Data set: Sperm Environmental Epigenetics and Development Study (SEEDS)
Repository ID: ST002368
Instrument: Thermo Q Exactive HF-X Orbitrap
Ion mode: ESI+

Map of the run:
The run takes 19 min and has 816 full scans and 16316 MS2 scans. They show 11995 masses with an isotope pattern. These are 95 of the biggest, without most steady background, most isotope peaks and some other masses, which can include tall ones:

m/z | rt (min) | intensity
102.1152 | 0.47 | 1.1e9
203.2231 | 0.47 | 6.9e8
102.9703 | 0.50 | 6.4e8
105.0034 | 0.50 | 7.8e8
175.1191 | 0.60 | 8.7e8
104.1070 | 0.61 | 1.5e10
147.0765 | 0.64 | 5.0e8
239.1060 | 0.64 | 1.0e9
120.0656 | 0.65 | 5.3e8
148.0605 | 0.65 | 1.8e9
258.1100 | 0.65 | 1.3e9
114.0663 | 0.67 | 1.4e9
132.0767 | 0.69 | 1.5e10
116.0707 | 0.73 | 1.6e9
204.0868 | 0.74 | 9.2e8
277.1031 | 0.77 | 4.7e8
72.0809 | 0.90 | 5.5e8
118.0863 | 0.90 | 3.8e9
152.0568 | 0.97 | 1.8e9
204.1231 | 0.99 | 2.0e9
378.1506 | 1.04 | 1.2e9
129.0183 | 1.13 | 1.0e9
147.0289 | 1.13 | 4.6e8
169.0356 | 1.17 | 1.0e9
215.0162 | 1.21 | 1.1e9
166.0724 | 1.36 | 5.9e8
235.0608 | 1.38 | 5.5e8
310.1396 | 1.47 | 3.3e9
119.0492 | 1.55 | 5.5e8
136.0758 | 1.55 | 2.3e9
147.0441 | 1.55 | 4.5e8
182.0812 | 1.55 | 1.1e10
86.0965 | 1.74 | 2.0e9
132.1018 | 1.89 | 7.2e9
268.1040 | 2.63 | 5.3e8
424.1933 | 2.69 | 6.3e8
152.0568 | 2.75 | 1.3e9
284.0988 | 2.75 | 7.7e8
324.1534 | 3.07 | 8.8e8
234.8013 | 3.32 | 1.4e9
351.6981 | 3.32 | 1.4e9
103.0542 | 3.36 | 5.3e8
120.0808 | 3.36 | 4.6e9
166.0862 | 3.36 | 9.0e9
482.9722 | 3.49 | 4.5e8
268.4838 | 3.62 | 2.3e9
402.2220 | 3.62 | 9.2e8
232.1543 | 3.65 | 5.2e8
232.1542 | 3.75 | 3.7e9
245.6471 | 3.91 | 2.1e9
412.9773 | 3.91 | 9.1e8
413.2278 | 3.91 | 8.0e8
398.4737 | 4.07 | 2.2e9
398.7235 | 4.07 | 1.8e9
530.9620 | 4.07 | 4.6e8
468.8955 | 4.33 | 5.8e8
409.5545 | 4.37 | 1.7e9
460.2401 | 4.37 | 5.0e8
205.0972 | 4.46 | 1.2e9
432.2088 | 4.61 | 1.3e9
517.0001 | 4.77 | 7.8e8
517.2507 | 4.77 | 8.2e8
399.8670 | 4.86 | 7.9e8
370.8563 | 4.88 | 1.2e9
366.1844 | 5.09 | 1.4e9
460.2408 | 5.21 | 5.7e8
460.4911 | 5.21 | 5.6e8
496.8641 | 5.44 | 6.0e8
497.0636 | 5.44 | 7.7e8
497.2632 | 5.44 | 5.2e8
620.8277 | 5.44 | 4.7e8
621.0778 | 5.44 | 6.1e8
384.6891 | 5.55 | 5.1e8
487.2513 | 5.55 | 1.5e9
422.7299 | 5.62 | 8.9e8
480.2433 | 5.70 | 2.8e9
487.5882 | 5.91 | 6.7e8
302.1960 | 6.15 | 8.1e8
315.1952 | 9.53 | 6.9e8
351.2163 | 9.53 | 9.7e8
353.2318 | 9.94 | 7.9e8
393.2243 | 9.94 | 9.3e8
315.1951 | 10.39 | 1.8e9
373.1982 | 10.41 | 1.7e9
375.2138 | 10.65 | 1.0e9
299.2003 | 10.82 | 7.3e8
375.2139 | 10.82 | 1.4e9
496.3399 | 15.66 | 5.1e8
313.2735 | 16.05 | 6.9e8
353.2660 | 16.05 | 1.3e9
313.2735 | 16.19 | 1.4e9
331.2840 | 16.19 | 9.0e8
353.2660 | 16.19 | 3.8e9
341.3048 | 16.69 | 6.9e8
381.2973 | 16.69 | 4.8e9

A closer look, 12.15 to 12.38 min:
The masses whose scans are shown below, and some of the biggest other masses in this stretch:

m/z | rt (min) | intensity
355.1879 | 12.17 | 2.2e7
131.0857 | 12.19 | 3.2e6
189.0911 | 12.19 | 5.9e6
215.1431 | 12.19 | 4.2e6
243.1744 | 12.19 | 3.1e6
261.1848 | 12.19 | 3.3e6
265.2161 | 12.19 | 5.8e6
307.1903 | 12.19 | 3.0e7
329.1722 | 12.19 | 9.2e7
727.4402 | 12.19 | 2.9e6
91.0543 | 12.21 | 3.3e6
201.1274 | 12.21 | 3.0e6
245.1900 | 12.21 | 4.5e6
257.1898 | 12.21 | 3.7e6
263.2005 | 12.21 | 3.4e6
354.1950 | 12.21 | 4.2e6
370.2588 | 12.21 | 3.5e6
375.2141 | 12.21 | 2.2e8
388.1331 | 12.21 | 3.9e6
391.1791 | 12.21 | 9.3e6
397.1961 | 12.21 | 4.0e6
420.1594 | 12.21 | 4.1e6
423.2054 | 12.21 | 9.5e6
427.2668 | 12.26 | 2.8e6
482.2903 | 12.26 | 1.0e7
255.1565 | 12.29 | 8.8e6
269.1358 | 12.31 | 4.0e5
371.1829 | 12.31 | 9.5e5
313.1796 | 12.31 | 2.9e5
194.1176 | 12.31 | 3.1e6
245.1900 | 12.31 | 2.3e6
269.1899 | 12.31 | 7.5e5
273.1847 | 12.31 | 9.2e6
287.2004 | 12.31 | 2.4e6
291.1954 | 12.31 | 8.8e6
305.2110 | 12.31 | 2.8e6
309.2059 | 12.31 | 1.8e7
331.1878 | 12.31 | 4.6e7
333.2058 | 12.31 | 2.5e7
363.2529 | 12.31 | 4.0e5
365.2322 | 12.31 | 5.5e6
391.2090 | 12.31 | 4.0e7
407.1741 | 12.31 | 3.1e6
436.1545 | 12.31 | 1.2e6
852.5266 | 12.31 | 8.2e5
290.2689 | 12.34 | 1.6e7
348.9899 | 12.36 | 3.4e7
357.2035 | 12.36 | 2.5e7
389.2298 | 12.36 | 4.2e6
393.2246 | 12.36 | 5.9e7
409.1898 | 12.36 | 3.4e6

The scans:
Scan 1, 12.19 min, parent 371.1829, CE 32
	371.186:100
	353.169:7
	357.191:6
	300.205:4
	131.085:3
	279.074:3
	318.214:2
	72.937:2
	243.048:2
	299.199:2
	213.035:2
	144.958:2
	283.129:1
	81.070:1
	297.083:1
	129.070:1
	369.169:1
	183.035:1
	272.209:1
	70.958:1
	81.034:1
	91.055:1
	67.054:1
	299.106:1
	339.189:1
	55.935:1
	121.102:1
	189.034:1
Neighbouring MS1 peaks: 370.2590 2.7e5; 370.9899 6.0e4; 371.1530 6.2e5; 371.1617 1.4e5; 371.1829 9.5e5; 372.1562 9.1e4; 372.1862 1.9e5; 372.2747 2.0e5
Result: Fragments with one fitting formula: 131.085 C10H11+, 129.070 C10H9+, 91.055 C7H7+, 81.070 C6H9+, 81.034 C5H5O+, 67.054 C5H7+.

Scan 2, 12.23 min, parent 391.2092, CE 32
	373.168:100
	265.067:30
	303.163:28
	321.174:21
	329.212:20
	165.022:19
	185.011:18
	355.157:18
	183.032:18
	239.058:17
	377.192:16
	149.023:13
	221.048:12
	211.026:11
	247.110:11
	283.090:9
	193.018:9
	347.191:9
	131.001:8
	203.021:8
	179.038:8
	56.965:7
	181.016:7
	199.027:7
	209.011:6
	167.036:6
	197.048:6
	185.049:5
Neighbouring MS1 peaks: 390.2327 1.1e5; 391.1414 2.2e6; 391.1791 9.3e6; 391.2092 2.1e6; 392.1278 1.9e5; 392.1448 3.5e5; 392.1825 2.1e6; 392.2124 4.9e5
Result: Tentative composition C20H32NaO6+. A better scan would help confirm this. Much of the strong signal is not assigned to this ion. The spectrum may be mixed.

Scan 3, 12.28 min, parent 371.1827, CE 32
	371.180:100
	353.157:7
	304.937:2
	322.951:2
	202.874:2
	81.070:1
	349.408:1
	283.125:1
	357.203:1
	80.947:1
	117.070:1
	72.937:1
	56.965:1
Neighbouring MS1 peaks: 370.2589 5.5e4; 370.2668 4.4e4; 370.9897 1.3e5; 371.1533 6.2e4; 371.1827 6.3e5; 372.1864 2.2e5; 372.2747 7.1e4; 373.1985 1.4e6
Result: Fragments with one fitting formula: 117.070 C9H9+, 81.070 C6H9+.

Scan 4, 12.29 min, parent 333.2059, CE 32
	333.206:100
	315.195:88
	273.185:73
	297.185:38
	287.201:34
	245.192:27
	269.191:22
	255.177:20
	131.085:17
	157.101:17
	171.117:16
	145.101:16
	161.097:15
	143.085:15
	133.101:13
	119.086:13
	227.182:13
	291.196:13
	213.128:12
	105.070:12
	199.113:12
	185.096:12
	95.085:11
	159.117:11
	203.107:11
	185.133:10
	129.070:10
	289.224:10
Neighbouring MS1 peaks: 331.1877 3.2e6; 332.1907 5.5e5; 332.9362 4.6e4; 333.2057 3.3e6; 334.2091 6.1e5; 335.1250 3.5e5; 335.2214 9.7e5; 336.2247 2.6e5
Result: Composition C20H29O4+; not identified further.
Peaks: 333.206: C20H29O4+ (precursor) | 315.195: C20H27O3+ | 297.185: C20H25O2+ | 291.196: C18H27O3+ | 287.201: C19H27O2+ | 273.185: C18H25O2+ | 269.191: C19H25O+ | 213.128: C15H17O+ | 203.107: C13H15O2+ | 199.113: C14H15O+ | 185.133: C14H17+ | 185.096: C13H13O+ | 171.117: C13H15+ | 161.097: C11H13O+ | 159.117: C12H15+ | 157.101: C12H13+ | 145.101: C11H13+ | 143.085: C11H11+ | 133.101: C10H13+ | 131.085: C10H11+ | 129.070: C10H9+ | 119.086: C9H11+ | 105.070: C8H9+ | 95.085: C7H11+

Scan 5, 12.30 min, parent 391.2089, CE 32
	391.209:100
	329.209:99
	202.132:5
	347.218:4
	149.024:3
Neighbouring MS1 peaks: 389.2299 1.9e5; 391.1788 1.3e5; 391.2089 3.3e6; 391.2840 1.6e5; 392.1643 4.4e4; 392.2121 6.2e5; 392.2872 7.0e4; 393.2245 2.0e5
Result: C20H32NaO6+; most likely C20H32O6 as [M+Na]+. No structure assigned.
Peaks: 391.209: C20H32NaO6+ (precursor) | 329.209: C19H30NaO3+

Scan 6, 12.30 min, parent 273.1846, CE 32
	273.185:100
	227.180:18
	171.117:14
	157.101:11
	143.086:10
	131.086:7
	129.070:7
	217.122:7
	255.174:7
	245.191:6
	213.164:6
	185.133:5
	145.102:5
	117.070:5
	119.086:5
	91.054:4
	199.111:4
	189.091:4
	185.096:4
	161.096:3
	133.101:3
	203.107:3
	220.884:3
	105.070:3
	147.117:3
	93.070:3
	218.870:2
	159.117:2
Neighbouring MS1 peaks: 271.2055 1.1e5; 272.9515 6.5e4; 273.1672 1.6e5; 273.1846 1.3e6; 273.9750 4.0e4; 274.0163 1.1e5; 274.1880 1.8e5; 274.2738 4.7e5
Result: Composition C18H25O2+; not identified further.
Peaks: 273.185: C18H25O2+ (precursor) | 255.174: C18H23O+ | 245.191: C17H25O+ | 227.180: C17H23+ | 217.122: C14H17O2+ | 213.164: C16H21+ | 203.107: C13H15O2+ | 199.111: C14H15O+ | 189.091: C12H13O2+ | 185.133: C14H17+ | 185.096: C13H13O+ | 171.117: C13H15+ | 161.096: C11H13O+ | 159.117: C12H15+ | 157.101: C12H13+ | 147.117: C11H15+ | 145.102: C11H13+ | 143.086: C11H11+ | 133.101: C10H13+ | 131.086: C10H11+ | 129.070: C10H9+ | 119.086: C9H11+ | 117.070: C9H9+ | 105.070: C8H9+ | 93.070: C7H9+ | 91.054: C7H7+

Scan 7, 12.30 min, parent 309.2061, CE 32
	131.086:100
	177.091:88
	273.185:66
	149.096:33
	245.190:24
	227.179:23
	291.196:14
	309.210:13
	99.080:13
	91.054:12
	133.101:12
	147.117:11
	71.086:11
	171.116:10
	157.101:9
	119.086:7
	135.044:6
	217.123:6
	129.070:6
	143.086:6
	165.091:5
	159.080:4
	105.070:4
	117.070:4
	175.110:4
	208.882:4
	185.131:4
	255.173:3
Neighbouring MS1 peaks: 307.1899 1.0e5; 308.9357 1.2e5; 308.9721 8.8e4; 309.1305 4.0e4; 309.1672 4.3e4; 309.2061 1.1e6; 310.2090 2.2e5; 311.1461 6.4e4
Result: Composition C18H29O4+; not identified further.
Peaks: 309.210: C18H29O4+ (precursor) | 291.196: C18H27O3+ | 273.185: C18H25O2+ | 245.190: C17H25O+ | 227.179: C17H23+ | 177.091: C11H13O2+ | 165.091: C10H13O2+ | 159.080: C11H11O+ | 157.101: C12H13+ | 149.096: C10H13O+ | 147.117: C11H15+ | 143.086: C11H11+ | 135.044: C8H7O2+ | 133.101: C10H13+ | 131.086: C10H11+ | 129.070: C10H9+ | 119.086: C9H11+ | 105.070: C8H9+ | 99.080: C6H11O+ | 91.054: C7H7+ | 71.086: C5H11+

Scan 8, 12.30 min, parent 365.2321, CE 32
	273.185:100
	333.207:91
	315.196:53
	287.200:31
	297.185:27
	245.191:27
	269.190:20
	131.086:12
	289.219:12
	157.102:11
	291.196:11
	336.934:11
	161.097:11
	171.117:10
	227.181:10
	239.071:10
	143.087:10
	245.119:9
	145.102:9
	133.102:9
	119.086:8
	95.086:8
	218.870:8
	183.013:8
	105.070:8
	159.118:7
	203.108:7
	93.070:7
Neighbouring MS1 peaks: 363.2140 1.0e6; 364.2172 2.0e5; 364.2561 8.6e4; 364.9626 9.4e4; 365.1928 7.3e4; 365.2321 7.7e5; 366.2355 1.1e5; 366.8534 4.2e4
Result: C21H33O5+; most likely C21H32O5 as [M+H]+. No structure assigned.
Peaks: 333.207: C20H29O4+ | 315.196: C20H27O3+ | 297.185: C20H25O2+ | 291.196: C18H27O3+ | 287.200: C19H27O2+ | 273.185: C18H25O2+ | 269.190: C19H25O+ | 245.191: C17H25O+ | 171.117: C13H15+ | 161.097: C11H13O+ | 159.118: C12H15+ | 157.102: C12H13+ | 145.102: C11H13+ | 143.087: C11H11+ | 133.102: C10H13+ | 131.086: C10H11+ | 119.086: C9H11+ | 105.070: C8H9+ | 95.086: C7H11+ | 93.070: C7H9+

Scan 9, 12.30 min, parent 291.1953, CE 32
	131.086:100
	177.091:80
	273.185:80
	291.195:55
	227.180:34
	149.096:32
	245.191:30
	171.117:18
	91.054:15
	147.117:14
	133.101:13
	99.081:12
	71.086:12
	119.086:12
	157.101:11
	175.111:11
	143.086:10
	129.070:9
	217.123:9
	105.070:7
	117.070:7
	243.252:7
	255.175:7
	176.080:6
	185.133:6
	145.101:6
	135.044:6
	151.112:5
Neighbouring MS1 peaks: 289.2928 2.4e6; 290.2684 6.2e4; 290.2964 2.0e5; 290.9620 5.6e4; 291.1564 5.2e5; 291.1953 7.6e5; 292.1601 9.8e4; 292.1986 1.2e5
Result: Composition C18H27O3+; not identified further.
Peaks: 291.195: C18H27O3+ (precursor) | 273.185: C18H25O2+ | 255.175: C18H23O+ | 245.191: C17H25O+ | 227.180: C17H23+ | 217.123: C14H17O2+ | 185.133: C14H17+ | 177.091: C11H13O2+ | 175.111: C12H15O+ | 171.117: C13H15+ | 157.101: C12H13+ | 151.112: C10H15O+ | 149.096: C10H13O+ | 147.117: C11H15+ | 145.101: C11H13+ | 143.086: C11H11+ | 135.044: C8H7O2+ | 133.101: C10H13+ | 131.086: C10H11+ | 129.070: C10H9+ | 119.086: C9H11+ | 117.070: C9H9+ | 105.070: C8H9+ | 99.081: C6H11O+ | 91.054: C7H7+ | 71.086: C5H11+

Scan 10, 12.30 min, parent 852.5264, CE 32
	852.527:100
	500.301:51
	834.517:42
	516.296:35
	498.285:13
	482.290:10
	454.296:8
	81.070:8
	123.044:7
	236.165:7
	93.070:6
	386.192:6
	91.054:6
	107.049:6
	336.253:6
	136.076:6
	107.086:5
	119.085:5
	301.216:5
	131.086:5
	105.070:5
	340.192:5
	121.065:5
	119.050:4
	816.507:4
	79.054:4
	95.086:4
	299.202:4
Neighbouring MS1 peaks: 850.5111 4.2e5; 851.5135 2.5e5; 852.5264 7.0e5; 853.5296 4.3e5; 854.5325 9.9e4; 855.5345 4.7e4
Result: Precursor loses H2O to 834.517. Fragments with one fitting formula: 136.076 C8H10NO+, 131.086 C10H11+, 123.044 C7H7O2+, 121.065 C8H9O+, 119.085 C9H11+, 107.086 C8H11+, 107.049 C7H7O+, 105.070 C8H9+, 95.086 C7H11+, 93.070 C7H9+, 91.054 C7H7+, 81.070 C6H9+, 79.054 C6H7+.

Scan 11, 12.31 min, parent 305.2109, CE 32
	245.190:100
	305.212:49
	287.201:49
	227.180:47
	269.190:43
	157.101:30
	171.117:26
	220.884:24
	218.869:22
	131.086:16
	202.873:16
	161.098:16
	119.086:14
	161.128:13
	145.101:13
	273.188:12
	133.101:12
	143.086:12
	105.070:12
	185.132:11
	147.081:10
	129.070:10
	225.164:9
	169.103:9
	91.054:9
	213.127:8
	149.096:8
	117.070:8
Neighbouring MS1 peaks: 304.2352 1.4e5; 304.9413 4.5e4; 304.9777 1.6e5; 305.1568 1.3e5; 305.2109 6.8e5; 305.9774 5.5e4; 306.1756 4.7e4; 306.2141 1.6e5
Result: Composition C19H29O3+; not identified further.
Peaks: 305.212: C19H29O3+ (precursor) | 287.201: C19H27O2+ | 269.190: C19H25O+ | 245.190: C17H25O+ | 227.180: C17H23+ | 225.164: C17H21+ | 185.132: C14H17+ | 171.117: C13H15+ | 157.101: C12H13+ | 149.096: C10H13O+ | 147.081: C10H11O+ | 145.101: C11H13+ | 143.086: C11H11+ | 133.101: C10H13+ | 131.086: C10H11+ | 129.070: C10H9+ | 119.086: C9H11+ | 117.070: C9H9+ | 105.070: C8H9+ | 91.054: C7H7+

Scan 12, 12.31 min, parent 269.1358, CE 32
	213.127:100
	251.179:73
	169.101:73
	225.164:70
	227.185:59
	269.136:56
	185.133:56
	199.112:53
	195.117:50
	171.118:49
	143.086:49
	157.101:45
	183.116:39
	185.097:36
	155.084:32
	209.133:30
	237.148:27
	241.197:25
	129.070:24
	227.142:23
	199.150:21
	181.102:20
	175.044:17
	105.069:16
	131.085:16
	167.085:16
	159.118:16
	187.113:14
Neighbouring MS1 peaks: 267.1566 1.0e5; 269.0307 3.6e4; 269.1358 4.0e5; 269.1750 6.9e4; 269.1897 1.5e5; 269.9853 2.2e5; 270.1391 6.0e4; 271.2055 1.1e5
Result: Tentative composition C12H22NaO5+. The call may need more than this one scan.

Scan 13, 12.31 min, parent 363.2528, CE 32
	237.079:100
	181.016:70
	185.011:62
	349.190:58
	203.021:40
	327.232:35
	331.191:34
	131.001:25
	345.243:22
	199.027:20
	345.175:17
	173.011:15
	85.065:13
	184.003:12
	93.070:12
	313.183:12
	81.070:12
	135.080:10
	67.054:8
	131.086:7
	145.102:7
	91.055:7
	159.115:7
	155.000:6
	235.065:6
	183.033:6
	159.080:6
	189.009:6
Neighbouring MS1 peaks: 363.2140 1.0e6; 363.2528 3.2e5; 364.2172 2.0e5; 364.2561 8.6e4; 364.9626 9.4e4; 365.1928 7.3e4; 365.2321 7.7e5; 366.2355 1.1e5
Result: Tentative composition C22H35O4+. Much of the strong signal is not assigned to this ion. The spectrum may be mixed.

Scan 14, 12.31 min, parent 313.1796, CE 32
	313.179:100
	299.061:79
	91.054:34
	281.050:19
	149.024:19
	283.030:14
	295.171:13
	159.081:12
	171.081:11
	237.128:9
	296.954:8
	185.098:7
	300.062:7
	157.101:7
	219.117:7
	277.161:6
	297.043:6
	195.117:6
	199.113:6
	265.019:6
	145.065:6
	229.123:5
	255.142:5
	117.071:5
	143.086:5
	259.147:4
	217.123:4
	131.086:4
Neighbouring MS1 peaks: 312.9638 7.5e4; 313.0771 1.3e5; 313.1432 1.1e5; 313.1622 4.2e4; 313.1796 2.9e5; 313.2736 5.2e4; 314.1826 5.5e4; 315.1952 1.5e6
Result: Fragments with one fitting formula: 157.101 C12H13+, 143.086 C11H11+, 91.054 C7H7+. The spectrum may be mixed.

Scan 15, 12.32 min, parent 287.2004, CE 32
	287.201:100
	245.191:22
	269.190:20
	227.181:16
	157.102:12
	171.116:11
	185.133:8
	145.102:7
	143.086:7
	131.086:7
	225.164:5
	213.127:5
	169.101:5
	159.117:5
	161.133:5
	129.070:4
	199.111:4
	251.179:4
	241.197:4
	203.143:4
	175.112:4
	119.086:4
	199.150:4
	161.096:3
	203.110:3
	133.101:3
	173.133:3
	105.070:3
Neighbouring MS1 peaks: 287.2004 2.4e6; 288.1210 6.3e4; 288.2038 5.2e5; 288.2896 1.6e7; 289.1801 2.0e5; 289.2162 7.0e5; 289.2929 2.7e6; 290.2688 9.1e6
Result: Comes out with scan 8, whose fragments include this mass, so it may be a piece formed before the scan. Going by this scan only: Composition C19H27O2+; not identified further.
Peaks: 287.201: C19H27O2+ (precursor) | 269.190: C19H25O+ | 251.179: C19H23+ | 245.191: C17H25O+ | 225.164: C17H21+ | 213.127: C15H17O+ | 203.143: C14H19O+ | 199.111: C14H15O+ | 185.133: C14H17+ | 175.112: C12H15O+ | 173.133: C13H17+ | 171.116: C13H15+ | 169.101: C13H13+ | 161.133: C12H17+ | 161.096: C11H13O+ | 159.117: C12H15+ | 157.102: C12H13+ | 145.102: C11H13+ | 143.086: C11H11+ | 133.101: C10H13+ | 131.086: C10H11+ | 129.070: C10H9+ | 119.086: C9H11+ | 105.070: C8H9+

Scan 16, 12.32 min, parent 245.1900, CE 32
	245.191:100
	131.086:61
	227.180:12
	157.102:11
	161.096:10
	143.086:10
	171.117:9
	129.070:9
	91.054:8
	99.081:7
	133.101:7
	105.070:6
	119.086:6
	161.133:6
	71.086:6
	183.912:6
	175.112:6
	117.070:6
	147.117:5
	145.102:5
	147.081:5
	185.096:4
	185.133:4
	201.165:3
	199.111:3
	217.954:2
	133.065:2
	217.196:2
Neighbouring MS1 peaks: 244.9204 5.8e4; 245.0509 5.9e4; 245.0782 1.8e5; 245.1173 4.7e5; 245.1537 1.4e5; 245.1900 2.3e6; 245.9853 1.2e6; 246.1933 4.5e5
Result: Elutes with scan 8, which has this ion among its fragments, so it may be a piece formed before the scan. From this scan alone: Composition C17H25O+; not identified further.
Peaks: 245.191: C17H25O+ (precursor) | 227.180: C17H23+ | 201.165: C15H21+ | 185.133: C14H17+ | 175.112: C12H15O+ | 171.117: C13H15+ | 161.133: C12H17+ | 161.096: C11H13O+ | 157.102: C12H13+ | 147.117: C11H15+ | 147.081: C10H11O+ | 145.102: C11H13+ | 143.086: C11H11+ | 133.101: C10H13+ | 131.086: C10H11+ | 129.070: C10H9+ | 119.086: C9H11+ | 117.070: C9H9+ | 105.070: C8H9+ | 99.081: C6H11O+ | 91.054: C7H7+ | 71.086: C5H11+

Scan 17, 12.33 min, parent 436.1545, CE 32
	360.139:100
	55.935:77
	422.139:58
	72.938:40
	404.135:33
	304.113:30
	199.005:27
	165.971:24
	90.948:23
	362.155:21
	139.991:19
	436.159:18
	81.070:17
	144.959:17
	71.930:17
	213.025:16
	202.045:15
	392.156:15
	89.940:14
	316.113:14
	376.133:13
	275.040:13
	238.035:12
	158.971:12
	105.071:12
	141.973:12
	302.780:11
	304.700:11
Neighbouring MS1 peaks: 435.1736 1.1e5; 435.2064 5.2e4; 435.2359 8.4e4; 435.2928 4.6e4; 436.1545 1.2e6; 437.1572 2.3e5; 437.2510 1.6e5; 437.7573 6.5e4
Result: Precursor loses C2H4O2 to 376.133, C2H2O3 to 362.155, C5H8O4 to 304.113. Fragments with one fitting formula: 81.070 C6H9+.

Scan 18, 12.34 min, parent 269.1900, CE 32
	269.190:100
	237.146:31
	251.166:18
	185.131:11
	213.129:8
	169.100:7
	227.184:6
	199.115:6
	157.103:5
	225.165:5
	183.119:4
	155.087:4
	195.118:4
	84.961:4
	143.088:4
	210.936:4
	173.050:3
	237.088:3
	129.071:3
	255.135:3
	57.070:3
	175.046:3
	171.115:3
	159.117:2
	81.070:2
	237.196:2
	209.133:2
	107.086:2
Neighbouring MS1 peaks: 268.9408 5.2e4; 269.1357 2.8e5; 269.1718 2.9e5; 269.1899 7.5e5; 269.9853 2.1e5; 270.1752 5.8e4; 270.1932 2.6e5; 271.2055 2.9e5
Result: Comes out with scan 8, which has this ion among its fragments, so it may be a piece formed before the scan. From this scan alone: Composition C19H25O+; not identified further. This ion alone may not settle the call.

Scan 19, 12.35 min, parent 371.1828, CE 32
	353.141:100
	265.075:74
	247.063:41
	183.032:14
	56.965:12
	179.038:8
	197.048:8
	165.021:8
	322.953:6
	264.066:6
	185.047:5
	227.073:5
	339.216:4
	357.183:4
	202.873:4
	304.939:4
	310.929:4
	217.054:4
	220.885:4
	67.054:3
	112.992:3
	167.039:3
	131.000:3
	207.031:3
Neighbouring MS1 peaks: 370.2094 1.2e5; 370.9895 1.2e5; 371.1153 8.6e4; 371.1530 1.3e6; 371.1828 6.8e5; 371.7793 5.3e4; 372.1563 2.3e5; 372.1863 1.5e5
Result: Tentative composition C20H28NaO5+. This ion alone may not settle the call. The spectrum may be mixed.

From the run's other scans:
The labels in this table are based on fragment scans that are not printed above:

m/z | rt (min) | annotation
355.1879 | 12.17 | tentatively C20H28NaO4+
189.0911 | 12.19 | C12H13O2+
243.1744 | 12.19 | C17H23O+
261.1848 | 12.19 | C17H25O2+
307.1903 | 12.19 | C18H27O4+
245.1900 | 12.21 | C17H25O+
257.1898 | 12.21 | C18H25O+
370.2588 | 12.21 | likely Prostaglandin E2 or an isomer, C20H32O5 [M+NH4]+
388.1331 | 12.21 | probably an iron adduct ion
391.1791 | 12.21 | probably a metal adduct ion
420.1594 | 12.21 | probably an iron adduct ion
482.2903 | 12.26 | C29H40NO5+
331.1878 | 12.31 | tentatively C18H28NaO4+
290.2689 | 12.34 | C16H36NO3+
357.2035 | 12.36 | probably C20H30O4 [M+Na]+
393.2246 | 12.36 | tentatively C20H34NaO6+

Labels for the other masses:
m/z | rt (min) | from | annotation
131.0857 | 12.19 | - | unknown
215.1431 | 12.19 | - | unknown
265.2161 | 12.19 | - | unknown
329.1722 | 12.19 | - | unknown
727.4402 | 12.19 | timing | probably [2M+Na]+ of the molecule that gives 370.2588 (likely Prostaglandin E2 or an isomer)
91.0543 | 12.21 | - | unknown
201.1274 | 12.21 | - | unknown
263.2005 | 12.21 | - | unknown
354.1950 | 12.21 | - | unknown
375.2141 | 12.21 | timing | probably [M+Na]+ of the molecule that gives 370.2588 (likely Prostaglandin E2 or an isomer)
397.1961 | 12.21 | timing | probably [M+2Na-H]+ of the molecule that gives 370.2588 (likely Prostaglandin E2 or an isomer)
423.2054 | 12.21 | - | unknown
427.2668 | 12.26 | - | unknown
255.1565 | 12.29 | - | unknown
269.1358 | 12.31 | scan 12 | tentatively C12H22NaO5+
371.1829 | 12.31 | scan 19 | tentatively C20H28NaO5+ (the spectrum may be mixed)
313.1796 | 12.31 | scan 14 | unknown
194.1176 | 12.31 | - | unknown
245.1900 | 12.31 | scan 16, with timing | C17H25O+, probably an in-source fragment of the molecule that gives 365.2322 (C21H32O5)
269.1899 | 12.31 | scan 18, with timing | C19H25O+, probably an in-source fragment of the molecule that gives 365.2322 (C21H32O5)
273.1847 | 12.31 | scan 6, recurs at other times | C18H25O2+ (perhaps background, or a peak's tail)
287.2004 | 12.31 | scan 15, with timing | C19H27O2+, probably an in-source fragment of the molecule that gives 365.2322 (C21H32O5)
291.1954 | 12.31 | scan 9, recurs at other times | C18H27O3+ (perhaps background, or a peak's tail)
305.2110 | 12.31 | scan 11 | C19H29O3+
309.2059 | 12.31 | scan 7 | C18H29O4+
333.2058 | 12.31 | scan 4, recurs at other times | C20H29O4+ (perhaps background, or a peak's tail)
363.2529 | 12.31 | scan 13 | tentatively C22H35O4+ (the spectrum may be mixed)
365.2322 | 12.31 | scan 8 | probably C21H32O5 [M+H]+
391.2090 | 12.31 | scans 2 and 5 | probably C20H32O6 [M+Na]+
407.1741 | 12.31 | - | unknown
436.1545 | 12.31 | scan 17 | unknown
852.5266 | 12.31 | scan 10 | unknown
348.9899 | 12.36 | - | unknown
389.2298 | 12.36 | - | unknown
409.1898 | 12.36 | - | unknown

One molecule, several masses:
- At 12.21 min, 4 masses probably come from one molecule, likely Prostaglandin E2 or an isomer (C20H32O5): 370.2588 [M+NH4]+, 375.2141 [M+Na]+, 397.1961 [M+2Na-H]+ and 727.4402 [2M+Na]+.
- At 12.31 min, 4 masses probably come from one molecule, C21H32O5: 365.2322 [M+H]+, 245.1900 fragment, 269.1899 fragment and 287.2004 fragment.